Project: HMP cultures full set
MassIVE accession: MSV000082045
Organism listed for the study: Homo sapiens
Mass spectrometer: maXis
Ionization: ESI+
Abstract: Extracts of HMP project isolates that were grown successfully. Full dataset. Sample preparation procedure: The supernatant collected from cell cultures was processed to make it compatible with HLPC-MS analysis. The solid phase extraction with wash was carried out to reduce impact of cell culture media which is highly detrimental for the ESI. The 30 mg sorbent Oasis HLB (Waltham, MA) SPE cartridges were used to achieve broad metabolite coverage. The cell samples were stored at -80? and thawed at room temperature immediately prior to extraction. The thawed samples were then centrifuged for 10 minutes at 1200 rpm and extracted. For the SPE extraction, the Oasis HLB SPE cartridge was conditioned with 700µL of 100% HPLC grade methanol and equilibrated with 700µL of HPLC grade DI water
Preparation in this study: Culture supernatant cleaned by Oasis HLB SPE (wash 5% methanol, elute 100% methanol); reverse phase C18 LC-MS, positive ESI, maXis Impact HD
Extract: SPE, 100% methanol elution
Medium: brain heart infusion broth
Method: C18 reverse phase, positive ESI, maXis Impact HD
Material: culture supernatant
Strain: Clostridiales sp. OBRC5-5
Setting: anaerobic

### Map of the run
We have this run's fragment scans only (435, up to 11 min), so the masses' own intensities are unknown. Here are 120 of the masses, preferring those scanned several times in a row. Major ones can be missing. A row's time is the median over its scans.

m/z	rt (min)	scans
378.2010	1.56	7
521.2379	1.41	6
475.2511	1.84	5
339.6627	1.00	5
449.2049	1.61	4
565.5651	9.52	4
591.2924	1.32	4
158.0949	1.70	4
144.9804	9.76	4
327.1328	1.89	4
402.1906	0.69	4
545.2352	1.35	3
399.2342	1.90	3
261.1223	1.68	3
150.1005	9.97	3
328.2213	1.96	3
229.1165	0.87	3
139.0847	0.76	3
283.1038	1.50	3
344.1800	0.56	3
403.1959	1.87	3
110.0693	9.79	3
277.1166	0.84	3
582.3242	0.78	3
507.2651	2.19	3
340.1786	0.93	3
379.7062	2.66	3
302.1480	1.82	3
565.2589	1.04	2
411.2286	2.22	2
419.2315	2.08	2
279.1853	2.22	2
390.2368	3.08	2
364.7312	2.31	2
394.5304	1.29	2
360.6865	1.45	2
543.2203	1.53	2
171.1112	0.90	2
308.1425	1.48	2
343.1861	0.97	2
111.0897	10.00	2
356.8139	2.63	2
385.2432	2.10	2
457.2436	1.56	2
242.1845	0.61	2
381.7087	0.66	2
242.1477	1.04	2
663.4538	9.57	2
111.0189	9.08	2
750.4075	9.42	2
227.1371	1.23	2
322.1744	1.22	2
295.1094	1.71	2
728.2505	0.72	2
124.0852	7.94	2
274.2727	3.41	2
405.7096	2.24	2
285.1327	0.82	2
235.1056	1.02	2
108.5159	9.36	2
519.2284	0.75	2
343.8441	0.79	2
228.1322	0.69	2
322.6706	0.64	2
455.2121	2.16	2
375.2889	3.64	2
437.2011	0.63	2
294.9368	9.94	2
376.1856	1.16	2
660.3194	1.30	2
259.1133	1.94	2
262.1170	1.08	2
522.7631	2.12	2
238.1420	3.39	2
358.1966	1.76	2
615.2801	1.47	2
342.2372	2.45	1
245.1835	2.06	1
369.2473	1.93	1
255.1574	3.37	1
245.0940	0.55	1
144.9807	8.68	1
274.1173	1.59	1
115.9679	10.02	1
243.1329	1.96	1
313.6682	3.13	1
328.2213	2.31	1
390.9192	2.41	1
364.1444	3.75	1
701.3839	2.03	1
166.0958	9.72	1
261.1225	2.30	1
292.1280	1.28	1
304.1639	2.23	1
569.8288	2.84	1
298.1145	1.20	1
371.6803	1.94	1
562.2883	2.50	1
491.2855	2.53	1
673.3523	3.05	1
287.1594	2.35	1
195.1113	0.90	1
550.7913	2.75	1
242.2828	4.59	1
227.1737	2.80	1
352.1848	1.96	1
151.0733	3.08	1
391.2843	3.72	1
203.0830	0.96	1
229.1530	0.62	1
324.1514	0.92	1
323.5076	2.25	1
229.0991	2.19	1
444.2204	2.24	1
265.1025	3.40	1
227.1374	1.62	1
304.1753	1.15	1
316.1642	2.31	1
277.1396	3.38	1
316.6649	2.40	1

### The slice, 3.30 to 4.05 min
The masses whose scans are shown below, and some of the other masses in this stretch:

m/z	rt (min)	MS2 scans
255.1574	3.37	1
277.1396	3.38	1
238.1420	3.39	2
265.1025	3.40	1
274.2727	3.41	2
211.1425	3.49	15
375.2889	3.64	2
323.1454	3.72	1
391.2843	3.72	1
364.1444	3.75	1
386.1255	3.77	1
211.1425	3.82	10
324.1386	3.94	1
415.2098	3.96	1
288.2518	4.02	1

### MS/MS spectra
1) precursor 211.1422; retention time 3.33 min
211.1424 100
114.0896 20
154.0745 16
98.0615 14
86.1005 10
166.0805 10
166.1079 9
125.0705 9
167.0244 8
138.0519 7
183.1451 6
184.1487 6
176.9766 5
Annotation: Tentative composition C11H19N2O2+. This scan alone may not settle the call.

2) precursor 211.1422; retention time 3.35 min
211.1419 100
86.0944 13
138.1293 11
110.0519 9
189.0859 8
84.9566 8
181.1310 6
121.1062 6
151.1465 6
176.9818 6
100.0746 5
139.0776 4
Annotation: Ion formula C11H19N2O2+; adduct and structure open. This scan alone may not settle the call.

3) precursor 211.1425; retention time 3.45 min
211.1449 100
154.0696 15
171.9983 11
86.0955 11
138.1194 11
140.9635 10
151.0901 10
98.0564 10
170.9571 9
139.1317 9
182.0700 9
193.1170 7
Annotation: Ion formula C11H19N2O2+; adduct and structure open. This scan alone may not settle the call.

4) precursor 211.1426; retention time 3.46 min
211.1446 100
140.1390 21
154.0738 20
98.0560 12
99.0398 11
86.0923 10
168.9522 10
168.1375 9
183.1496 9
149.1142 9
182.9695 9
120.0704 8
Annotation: Ion formula C11H19N2O2+; adduct and structure open. This scan alone may not settle the call.

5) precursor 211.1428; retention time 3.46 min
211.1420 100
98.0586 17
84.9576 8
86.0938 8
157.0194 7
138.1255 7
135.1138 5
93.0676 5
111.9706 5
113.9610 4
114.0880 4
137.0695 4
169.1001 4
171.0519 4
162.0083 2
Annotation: Ion formula C11H19N2O2+; adduct and structure open. This scan alone may not settle the call.

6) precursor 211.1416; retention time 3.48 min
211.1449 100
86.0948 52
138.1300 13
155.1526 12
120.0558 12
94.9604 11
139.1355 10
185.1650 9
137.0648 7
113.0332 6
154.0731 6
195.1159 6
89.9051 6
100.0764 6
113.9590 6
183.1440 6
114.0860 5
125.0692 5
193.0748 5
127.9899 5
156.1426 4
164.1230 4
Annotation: Low-mass fragments fit 155.1526 C9H19N2+, 113.0332 C4H5N2O2+, 100.0764 C5H10NO+.

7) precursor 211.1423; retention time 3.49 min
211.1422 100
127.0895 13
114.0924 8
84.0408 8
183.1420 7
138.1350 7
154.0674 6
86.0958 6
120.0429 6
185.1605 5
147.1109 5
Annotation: Ion formula C11H19N2O2+; adduct and structure open. This scan alone may not settle the call.

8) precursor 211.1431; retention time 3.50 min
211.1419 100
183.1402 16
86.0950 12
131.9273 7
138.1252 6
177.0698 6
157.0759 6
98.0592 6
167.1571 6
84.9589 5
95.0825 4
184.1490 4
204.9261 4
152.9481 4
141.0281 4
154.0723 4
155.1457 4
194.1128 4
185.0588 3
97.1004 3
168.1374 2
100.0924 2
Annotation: Ion formula C11H19N2O2+; adduct and structure open. This scan alone may not settle the call.

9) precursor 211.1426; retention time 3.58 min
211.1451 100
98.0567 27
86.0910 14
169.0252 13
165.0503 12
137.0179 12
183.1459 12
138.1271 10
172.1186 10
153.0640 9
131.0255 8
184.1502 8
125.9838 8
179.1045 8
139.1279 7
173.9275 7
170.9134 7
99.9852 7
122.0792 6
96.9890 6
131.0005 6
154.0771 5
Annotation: Ion formula C11H19N2O2+; adduct and structure open. This scan alone may not settle the call.

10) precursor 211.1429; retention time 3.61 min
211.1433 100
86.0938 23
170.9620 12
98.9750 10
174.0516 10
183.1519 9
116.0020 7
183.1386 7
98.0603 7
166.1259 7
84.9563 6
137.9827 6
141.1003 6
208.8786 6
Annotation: Ion formula C11H19N2O2+; adduct and structure open. This scan alone may not settle the call.

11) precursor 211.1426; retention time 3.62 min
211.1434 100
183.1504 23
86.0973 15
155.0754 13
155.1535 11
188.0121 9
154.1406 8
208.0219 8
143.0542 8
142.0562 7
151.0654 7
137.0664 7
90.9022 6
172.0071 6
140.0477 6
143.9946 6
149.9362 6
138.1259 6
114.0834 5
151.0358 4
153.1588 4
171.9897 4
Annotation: Ion formula C11H19N2O2+; adduct and structure open. This scan alone may not settle the call.

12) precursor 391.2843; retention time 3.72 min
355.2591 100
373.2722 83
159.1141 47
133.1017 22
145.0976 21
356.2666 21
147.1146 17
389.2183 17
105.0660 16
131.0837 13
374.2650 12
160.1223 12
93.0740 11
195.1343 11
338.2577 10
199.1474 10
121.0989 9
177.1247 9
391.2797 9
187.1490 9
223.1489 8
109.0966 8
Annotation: Ion formula C24H39O4+; adduct and structure open.

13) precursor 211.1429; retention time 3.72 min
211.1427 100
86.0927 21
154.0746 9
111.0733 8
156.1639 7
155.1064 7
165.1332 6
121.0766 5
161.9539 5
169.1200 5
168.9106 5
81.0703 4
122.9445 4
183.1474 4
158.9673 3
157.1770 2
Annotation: Ion formula C11H19N2O2+; adduct and structure open. This scan alone may not settle the call.

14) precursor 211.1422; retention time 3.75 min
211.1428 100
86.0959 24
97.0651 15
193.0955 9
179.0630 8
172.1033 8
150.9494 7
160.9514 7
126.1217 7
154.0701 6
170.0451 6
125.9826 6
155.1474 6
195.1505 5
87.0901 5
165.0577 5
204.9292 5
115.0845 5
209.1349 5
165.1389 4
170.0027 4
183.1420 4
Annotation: Tentative composition C11H19N2O2+. This scan alone may not settle the call.

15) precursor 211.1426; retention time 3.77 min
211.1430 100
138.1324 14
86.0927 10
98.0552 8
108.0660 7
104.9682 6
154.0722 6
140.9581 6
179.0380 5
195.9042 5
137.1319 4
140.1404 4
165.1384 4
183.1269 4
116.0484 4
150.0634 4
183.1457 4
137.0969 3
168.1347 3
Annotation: Ion formula C11H19N2O2+; adduct and structure open. This scan alone may not settle the call.

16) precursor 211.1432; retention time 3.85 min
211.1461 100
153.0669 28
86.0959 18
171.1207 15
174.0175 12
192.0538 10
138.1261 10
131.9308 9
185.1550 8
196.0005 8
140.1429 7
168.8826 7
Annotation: Low-mass fragments fit 140.1429 C9H18N+, 86.0959 C5H12N+. Possible markers: 86.0959 (leucine or isoleucine immonium).

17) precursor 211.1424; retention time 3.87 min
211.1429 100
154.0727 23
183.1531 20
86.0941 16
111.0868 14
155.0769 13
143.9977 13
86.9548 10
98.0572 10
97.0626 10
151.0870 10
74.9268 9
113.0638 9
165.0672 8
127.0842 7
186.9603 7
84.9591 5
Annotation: Ion formula C11H19N2O2+; adduct and structure open. This scan alone may not settle the call.

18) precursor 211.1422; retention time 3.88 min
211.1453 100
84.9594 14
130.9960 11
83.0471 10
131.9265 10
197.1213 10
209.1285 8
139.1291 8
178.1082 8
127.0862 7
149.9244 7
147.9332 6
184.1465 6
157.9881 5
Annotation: Ion formula C11H19N2O2+; adduct and structure open. This scan alone may not settle the call.

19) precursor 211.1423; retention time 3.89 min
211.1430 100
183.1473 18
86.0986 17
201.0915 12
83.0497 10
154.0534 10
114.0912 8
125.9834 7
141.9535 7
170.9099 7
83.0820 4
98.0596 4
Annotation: Ion formula C11H19N2O2+; adduct and structure open. This scan alone may not settle the call.

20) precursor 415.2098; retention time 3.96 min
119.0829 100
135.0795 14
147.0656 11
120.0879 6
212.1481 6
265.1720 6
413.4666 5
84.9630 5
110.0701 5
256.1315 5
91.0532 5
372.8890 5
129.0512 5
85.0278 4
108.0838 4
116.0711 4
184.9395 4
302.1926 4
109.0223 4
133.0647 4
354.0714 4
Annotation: Tentative composition C24H31O6+. This scan alone may not settle the call. Much of the strong signal is not assigned to this ion.

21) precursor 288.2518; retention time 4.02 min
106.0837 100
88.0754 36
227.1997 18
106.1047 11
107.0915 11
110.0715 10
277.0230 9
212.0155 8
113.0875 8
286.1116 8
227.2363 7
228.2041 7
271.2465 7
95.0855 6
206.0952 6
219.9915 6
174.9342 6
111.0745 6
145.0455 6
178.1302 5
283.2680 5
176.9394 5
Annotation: Tentative composition C16H34NO3+. Much of the strong signal is not assigned to this ion.

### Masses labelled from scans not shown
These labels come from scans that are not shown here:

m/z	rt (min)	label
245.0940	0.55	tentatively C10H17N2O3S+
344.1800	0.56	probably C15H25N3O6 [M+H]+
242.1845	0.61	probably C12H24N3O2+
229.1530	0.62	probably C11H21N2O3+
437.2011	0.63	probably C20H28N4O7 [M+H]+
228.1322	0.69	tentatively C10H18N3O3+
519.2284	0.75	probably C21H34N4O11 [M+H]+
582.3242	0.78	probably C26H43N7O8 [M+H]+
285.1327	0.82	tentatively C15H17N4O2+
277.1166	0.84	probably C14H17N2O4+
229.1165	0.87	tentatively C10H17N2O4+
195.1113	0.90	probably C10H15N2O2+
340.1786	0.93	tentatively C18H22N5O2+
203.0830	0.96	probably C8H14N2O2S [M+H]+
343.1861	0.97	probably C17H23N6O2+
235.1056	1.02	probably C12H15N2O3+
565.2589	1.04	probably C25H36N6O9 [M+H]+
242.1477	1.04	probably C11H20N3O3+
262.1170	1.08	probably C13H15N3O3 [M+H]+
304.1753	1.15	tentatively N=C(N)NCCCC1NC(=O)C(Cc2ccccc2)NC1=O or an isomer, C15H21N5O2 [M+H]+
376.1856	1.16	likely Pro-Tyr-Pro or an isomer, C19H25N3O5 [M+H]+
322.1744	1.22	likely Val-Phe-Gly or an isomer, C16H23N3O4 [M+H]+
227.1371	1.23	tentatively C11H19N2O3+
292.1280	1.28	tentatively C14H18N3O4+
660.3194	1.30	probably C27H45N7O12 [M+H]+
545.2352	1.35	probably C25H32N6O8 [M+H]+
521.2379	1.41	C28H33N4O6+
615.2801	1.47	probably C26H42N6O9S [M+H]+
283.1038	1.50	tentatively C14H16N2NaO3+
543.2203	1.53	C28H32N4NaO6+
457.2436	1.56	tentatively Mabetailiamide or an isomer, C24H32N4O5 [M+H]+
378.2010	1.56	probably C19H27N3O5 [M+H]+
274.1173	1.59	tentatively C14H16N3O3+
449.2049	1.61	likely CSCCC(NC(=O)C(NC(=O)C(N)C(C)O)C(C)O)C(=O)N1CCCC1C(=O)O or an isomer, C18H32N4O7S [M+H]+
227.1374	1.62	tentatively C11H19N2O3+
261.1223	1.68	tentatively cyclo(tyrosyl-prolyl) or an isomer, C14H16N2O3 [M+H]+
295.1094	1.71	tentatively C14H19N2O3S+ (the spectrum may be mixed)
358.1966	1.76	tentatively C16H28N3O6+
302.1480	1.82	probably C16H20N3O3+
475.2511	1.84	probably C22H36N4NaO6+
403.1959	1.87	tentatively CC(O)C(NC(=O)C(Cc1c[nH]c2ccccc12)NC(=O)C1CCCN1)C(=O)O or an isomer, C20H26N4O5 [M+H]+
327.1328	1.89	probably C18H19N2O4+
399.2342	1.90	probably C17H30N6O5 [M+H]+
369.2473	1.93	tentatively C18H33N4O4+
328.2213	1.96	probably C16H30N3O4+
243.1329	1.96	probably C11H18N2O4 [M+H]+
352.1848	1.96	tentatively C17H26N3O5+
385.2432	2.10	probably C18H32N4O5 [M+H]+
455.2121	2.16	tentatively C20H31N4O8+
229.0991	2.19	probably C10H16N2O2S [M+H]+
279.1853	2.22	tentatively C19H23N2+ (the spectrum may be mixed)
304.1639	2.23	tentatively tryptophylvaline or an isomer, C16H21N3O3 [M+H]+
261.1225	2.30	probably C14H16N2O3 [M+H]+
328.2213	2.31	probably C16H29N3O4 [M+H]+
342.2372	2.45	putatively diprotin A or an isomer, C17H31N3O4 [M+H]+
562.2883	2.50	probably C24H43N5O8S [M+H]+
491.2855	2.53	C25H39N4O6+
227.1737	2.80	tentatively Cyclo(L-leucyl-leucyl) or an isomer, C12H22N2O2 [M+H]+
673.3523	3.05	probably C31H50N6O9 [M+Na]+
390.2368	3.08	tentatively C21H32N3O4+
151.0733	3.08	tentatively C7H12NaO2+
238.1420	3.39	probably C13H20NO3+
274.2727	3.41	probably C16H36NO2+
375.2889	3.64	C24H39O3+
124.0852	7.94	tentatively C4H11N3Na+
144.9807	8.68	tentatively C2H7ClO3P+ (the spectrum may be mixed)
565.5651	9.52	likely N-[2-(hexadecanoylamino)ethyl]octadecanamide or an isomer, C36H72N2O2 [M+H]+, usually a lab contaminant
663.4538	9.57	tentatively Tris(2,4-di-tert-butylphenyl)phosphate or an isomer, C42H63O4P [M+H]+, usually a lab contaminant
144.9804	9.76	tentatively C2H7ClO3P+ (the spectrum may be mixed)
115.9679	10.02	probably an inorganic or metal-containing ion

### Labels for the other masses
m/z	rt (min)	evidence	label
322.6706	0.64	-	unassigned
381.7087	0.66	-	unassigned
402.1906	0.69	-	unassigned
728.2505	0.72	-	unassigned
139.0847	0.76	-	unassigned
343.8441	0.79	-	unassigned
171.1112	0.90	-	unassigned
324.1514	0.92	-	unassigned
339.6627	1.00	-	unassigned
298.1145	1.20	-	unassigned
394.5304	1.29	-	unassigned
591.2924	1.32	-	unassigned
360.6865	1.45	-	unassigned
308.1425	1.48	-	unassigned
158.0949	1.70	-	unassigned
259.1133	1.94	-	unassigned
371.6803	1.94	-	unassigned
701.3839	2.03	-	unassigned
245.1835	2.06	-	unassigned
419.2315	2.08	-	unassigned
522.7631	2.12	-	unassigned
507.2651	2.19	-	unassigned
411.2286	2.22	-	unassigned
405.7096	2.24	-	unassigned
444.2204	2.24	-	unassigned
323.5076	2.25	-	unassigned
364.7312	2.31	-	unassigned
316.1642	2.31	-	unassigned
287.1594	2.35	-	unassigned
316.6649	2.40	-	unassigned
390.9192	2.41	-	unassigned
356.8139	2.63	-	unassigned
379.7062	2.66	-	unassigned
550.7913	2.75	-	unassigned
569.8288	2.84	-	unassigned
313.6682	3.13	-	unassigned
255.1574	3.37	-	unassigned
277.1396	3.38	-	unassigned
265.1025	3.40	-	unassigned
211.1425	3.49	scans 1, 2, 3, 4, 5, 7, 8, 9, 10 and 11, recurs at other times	tentatively C11H19N2O2+ (perhaps background, or a peak's tail)
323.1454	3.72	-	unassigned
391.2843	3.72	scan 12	probably C24H39O4+
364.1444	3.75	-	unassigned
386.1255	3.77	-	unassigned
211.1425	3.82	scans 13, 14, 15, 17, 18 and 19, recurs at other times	probably C11H19N2O2+ (perhaps background, or a peak's tail)
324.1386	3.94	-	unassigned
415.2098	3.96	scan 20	tentatively C24H31O6+ (the spectrum may be mixed)
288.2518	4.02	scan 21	tentatively C16H34NO3+ (the spectrum may be mixed)
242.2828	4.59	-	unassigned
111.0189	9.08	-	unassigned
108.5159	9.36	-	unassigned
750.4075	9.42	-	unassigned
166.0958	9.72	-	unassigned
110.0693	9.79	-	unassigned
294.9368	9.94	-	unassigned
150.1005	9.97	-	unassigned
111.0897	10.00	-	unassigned